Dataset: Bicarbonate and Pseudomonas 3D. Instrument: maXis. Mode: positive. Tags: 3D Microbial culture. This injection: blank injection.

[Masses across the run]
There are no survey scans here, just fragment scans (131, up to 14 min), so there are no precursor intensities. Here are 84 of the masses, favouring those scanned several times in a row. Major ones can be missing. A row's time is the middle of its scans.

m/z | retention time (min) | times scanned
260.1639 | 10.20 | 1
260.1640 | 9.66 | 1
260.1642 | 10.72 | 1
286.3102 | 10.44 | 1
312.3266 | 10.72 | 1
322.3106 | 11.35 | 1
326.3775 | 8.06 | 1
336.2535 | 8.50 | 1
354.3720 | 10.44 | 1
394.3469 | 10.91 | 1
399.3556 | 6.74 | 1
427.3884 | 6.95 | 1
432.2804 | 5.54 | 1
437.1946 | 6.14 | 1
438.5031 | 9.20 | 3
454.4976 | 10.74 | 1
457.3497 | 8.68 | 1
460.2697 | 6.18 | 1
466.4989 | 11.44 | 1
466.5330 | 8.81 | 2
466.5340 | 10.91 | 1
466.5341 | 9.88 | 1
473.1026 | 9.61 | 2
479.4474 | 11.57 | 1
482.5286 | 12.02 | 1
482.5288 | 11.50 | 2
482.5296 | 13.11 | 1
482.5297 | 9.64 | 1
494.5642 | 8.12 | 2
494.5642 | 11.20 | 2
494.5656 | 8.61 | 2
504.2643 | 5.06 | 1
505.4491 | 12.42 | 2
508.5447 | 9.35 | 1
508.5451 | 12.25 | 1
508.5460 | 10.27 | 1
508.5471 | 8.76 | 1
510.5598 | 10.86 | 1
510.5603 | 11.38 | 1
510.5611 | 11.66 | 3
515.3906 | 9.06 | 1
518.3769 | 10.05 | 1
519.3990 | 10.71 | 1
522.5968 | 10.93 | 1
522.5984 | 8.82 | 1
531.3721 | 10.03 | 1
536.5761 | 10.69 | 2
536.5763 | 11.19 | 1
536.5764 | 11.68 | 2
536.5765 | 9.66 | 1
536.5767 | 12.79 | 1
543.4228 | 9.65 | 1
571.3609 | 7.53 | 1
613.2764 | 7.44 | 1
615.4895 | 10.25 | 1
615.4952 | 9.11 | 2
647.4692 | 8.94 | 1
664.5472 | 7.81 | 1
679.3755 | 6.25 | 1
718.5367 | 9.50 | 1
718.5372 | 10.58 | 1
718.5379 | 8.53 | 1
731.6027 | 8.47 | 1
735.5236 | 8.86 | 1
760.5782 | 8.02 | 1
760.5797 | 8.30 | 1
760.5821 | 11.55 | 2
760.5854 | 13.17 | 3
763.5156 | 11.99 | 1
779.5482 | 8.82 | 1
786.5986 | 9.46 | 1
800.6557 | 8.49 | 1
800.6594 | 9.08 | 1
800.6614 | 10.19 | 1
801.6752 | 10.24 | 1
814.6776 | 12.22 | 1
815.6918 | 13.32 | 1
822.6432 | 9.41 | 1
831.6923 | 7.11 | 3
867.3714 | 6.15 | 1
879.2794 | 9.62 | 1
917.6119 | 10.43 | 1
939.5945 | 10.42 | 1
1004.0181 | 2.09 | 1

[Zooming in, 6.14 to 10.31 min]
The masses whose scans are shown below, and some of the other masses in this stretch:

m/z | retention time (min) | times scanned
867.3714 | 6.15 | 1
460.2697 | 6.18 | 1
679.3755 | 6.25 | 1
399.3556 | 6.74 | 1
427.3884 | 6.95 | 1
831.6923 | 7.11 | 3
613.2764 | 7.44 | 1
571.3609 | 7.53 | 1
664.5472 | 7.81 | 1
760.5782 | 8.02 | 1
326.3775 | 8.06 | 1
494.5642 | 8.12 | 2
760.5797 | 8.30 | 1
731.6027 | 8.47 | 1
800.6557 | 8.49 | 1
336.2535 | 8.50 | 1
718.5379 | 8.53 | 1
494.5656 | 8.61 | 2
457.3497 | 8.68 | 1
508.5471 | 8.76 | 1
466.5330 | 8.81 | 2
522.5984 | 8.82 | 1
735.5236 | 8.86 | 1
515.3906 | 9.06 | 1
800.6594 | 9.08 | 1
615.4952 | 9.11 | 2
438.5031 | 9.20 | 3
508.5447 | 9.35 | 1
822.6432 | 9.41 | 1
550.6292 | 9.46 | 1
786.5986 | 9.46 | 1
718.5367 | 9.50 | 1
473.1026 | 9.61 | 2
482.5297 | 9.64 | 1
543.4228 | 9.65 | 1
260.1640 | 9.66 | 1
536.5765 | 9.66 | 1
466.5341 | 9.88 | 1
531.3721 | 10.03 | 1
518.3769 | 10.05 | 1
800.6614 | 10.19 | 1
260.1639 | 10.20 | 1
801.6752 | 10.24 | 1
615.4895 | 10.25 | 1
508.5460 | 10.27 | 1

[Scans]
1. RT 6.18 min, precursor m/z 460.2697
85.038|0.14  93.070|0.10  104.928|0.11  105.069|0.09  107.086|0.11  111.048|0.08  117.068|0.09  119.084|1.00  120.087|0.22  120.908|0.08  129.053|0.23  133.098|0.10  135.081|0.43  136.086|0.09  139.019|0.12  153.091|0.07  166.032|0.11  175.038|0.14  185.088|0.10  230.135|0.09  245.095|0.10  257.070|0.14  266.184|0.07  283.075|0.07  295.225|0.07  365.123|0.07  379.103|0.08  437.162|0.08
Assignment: The ion is C26H38NO6+. Confidence 0.95.
Assigned peaks:
m/z 295.225 C18H31O3+
m/z 257.070 C14H11NO4+•
m/z 245.095 C18H13O+
m/z 175.038 C10H7O3+
m/z 153.091 C9H13O2+
m/z 135.081 C9H11O+
m/z 119.084 C9H11+
m/z 107.086 C8H11+
m/z 105.069 C8H9+
m/z 93.070 C7H9+

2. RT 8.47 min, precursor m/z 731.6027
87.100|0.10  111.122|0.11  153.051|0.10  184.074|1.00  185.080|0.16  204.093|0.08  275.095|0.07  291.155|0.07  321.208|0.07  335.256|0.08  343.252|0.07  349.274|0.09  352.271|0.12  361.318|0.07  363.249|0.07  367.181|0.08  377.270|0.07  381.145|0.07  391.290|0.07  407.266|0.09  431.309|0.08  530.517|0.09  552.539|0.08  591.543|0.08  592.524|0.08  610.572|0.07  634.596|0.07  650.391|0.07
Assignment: Fragments are those of a sphingomyelin. Mass fits SM 36:1;O2, C41H83N2O6P, as [M+H]+.
Assigned peaks:
m/z 407.266 C19H40N2O5P+

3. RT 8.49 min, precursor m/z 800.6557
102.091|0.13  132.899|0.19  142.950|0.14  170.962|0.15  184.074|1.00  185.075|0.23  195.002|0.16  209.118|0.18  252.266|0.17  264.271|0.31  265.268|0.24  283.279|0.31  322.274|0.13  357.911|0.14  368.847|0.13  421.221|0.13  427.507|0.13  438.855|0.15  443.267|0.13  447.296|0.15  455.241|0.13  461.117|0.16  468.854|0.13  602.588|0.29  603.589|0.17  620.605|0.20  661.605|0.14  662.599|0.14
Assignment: ether phosphatidylcholine; PC O-38:2; C46H90NO7P; [M+H]+.
Assigned peaks:
m/z 603.589 C44H75+
m/z 602.588 C40H76NO2+
m/z 322.274 C20H36NO2+
m/z 209.118 C12H17O3+
m/z 184.074 C5H15NO4P+
m/z 102.091 C5H12NO+

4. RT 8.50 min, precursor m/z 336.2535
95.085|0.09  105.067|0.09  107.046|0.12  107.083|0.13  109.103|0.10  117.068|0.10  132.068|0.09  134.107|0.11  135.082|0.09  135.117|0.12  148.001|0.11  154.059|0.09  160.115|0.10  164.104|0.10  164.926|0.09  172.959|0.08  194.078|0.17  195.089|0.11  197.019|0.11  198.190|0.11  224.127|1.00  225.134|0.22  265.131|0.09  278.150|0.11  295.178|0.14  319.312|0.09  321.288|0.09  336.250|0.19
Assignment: The ion is C20H34NO3+.

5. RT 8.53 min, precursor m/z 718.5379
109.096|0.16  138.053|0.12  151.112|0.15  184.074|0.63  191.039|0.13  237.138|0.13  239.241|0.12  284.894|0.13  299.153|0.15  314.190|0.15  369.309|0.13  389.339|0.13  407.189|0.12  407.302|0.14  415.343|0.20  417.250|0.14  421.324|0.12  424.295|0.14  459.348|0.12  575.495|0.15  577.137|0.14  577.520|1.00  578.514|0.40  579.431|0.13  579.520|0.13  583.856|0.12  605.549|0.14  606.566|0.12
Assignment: The ion is C39H77NO8P+. Confidence 0.96.
Assigned peaks:
m/z 578.514 C36H68NO4+
m/z 577.520 C37H69O4+
m/z 415.343 C24H47O5+
m/z 389.339 C26H45O2+
m/z 299.153 C18H21NO3+•
m/z 151.112 C10H15O+

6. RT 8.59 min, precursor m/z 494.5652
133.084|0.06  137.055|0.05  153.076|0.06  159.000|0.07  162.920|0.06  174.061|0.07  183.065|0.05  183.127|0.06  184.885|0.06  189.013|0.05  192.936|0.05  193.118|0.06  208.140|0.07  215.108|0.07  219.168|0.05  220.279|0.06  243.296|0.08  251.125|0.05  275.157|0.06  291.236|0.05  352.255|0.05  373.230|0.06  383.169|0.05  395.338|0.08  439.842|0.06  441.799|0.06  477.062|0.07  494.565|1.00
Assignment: Ion formula probably C34H72N+. A better scan would help confirm this.

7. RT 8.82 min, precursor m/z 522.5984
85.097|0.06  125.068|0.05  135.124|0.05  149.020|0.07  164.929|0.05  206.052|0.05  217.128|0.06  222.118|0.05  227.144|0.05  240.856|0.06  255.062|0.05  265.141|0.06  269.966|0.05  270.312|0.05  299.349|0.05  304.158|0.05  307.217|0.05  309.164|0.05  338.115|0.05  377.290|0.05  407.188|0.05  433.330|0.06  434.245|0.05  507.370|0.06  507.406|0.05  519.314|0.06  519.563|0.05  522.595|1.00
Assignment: Ion formula probably C36H76N+.

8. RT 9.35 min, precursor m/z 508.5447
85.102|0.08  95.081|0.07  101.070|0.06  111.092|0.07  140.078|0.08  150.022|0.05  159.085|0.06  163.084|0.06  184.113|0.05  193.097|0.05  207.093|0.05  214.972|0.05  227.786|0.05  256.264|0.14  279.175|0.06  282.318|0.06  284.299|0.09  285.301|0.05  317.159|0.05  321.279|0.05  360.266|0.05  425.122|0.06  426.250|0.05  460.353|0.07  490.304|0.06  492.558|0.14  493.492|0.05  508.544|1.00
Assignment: Ion formula probably C34H70NO+. A better scan would help confirm this.

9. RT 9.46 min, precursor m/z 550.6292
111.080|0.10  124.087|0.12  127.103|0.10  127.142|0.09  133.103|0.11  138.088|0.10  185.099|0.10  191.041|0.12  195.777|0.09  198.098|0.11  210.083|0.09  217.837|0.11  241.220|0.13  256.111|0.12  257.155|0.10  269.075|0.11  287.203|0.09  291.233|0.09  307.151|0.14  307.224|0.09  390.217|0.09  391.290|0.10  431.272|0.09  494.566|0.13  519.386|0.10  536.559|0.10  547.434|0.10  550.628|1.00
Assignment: Ion formula probably C38H80N+.

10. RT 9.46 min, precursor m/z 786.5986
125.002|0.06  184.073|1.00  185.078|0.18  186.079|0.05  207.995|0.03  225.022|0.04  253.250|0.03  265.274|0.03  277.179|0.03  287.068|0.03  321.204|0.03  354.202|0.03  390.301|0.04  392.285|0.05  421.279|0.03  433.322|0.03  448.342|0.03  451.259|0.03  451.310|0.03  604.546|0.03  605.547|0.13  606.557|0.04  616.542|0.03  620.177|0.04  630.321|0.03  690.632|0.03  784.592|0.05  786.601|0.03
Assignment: PC 36:2, C44H84NO8P, [M+H]+; phosphatidylcholine by its class-specific fragments.
Assigned peaks:
m/z 786.601 C44H85NO8P+ (precursor)
m/z 605.547 C39H73O4+
m/z 184.073 C5H15NO4P+

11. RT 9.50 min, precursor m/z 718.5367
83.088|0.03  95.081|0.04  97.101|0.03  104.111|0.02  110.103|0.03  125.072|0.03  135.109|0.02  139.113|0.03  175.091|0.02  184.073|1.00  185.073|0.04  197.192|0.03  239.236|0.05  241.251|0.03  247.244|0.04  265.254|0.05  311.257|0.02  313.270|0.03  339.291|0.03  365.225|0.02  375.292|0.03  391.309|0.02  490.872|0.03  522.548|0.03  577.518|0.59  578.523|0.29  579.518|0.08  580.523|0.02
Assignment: The ion is C39H77NO8P+. Confidence 1.00.
Assigned peaks:
m/z 578.523 C33H73NO4P+
m/z 577.518 C37H69O4+
m/z 265.254 C18H33O+
m/z 239.236 C16H31O+
m/z 184.073 C5H15NO4P+

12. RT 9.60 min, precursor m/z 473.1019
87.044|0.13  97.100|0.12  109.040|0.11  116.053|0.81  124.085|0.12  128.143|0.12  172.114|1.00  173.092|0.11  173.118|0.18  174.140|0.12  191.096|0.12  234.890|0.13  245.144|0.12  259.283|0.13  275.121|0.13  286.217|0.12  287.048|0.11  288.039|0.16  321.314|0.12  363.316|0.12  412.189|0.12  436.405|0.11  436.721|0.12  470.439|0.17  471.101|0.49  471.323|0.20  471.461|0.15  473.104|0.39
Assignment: Small ions: 128.143 C8H18N+, 97.100 C7H13+, 87.044 C4H7O2+.

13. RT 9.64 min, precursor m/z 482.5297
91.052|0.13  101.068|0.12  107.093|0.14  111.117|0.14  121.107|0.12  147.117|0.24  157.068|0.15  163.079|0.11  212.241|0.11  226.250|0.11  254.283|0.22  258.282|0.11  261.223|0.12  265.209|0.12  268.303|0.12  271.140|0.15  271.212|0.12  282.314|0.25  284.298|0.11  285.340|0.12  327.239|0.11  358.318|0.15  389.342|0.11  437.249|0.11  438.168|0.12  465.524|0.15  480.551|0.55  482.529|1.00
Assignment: The ion is C32H68NO+. A better scan would help confirm this. Much of the strong signal is not assigned to this ion.

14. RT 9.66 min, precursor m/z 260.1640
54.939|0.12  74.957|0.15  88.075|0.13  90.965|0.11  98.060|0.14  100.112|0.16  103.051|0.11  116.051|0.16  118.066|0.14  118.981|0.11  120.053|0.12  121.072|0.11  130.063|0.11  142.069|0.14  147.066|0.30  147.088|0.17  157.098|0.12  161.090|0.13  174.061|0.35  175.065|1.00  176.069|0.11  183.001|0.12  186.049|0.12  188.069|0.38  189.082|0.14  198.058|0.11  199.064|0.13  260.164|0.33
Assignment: The ion is C16H22NO2+. Much of the strong signal is not assigned to this ion.

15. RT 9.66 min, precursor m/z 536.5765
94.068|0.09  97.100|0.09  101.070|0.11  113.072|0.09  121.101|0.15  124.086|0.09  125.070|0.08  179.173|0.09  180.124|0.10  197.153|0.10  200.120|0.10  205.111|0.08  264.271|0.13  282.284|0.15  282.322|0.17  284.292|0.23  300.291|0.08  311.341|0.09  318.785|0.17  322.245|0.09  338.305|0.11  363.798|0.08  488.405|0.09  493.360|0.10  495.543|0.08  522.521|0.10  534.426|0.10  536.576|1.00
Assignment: Ion formula probably C36H74NO+.

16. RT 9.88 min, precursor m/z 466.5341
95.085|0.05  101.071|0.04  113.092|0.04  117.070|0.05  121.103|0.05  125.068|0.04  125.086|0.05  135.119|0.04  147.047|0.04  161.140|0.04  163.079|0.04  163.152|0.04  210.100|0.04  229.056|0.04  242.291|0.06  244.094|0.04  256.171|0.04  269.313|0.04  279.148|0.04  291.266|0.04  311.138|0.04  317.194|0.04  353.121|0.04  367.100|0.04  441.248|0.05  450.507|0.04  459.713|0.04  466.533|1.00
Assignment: Ion formula probably C32H68N+. A better scan would help confirm this.

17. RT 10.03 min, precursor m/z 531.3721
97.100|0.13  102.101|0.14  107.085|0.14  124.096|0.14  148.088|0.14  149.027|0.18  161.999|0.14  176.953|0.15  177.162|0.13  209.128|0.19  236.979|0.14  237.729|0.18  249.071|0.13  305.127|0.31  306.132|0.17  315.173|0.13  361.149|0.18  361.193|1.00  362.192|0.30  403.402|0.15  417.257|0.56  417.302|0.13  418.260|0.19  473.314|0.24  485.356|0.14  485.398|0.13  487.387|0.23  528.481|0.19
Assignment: Small ions: 107.085 C8H11+, 97.100 C7H13+.

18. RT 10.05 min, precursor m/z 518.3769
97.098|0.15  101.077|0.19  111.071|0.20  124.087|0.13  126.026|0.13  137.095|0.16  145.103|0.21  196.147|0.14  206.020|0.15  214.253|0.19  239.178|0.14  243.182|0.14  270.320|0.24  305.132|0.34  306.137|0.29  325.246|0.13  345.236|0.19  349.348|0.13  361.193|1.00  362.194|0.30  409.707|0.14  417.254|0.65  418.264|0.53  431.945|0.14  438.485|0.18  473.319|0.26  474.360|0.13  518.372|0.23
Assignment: Losses from the precursor: C2H7N to 473.319.

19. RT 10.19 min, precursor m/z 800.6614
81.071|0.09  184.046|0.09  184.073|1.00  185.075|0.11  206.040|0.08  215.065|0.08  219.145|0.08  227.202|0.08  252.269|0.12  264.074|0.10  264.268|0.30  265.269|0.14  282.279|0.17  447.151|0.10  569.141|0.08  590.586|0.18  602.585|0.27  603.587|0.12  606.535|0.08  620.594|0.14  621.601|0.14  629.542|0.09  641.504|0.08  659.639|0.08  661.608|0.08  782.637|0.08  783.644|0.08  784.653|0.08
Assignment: Losses from the precursor: C6H12O6 to 620.594. Small ions: 81.071 C6H9+.

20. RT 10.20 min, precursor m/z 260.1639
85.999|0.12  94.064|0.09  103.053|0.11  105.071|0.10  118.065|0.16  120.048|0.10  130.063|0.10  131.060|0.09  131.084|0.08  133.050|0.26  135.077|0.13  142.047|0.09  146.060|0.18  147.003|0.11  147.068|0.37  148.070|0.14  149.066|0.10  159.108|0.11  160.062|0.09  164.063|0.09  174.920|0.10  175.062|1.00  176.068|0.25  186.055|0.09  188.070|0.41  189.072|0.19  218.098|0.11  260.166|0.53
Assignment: Likely formula C16H21NO2 ([M+H]+, ion C16H22NO2+). Confidence 0.98. Class: Quinolines and derivatives.
Assigned peaks:
m/z 260.166 C16H22NO2+ (precursor)
m/z 188.070 C11H10NO2+ loss of C5H12
m/z 175.062 C10H9NO2+•
m/z 147.068 C9H9NO+•
m/z 146.060 C9H8NO+
m/z 118.065 C8H8N+
m/z 105.071 C8H9+
m/z 103.053 C8H7+
m/z 94.064 C6H8N+
Possible structures for C16H21NO2 [M+H]+ (probability):
2-heptyl-3-hydroxy-4(1H)-Quinolone, CCCCCCCc1nc2ccccc2c(O)c1O (25%)
other (75%)

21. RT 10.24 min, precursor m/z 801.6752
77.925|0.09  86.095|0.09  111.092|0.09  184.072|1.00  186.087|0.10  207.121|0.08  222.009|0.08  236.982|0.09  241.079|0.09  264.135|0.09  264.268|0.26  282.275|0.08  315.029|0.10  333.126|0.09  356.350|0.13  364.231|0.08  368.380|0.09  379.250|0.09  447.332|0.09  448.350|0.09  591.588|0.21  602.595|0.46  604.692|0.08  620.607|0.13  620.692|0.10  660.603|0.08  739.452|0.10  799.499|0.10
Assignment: Small ions: 111.092 C6H11N2+, 86.095 C5H12N+.

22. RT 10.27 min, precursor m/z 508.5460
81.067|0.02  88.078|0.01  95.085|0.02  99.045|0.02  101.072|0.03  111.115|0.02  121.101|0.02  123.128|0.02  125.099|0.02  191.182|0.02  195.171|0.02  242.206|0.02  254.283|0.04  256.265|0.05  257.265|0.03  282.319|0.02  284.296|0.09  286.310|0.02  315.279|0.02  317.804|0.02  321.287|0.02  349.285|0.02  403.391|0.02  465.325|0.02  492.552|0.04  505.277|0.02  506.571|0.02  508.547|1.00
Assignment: Ion formula probably C34H70NO+.

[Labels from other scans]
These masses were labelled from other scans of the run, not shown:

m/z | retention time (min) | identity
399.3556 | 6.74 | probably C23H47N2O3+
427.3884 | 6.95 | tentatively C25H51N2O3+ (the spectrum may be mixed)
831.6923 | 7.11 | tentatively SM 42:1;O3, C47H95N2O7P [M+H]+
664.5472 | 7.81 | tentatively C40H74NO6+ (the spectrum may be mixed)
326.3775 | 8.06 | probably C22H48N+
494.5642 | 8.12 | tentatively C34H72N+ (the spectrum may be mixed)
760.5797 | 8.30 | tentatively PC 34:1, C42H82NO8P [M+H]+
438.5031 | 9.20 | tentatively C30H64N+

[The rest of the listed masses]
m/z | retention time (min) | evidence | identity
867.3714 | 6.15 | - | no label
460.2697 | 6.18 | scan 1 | C26H38NO6+
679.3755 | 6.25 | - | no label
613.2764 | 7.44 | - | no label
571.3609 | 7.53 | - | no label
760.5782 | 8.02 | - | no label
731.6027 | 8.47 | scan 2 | SM 36:1;O2, C41H83N2O6P [M+H]+
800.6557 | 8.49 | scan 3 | PC O-38:2, C46H90NO7P [M+H]+
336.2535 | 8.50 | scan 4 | probably C20H34NO3+
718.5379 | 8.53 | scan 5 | C39H77NO8P+
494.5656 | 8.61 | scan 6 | tentatively C34H72N+
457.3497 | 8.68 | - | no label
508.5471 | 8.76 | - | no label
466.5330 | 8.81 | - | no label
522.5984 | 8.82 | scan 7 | tentatively C36H76N+
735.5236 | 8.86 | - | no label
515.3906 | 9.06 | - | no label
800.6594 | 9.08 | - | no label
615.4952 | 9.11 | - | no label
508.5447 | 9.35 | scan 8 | tentatively C34H70NO+
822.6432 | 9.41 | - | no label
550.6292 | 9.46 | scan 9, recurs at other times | tentatively C38H80N+ (perhaps background, or a peak's tail)
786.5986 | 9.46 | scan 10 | PC 36:2, C44H84NO8P [M+H]+
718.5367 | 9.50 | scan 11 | C39H77NO8P+
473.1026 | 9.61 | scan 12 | no label
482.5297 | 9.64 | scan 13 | probably C32H68NO+ (the spectrum may be mixed)
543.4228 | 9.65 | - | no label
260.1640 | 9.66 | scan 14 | probably C16H22NO2+ (the spectrum may be mixed)
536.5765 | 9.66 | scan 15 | tentatively C36H74NO+
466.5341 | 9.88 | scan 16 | tentatively C32H68N+
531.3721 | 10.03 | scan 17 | no label
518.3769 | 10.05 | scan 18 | no label
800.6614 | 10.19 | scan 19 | no label
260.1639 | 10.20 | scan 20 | probably C16H21NO2 [M+H]+
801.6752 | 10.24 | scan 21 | no label
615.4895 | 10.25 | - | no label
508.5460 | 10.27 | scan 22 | tentatively C34H70NO+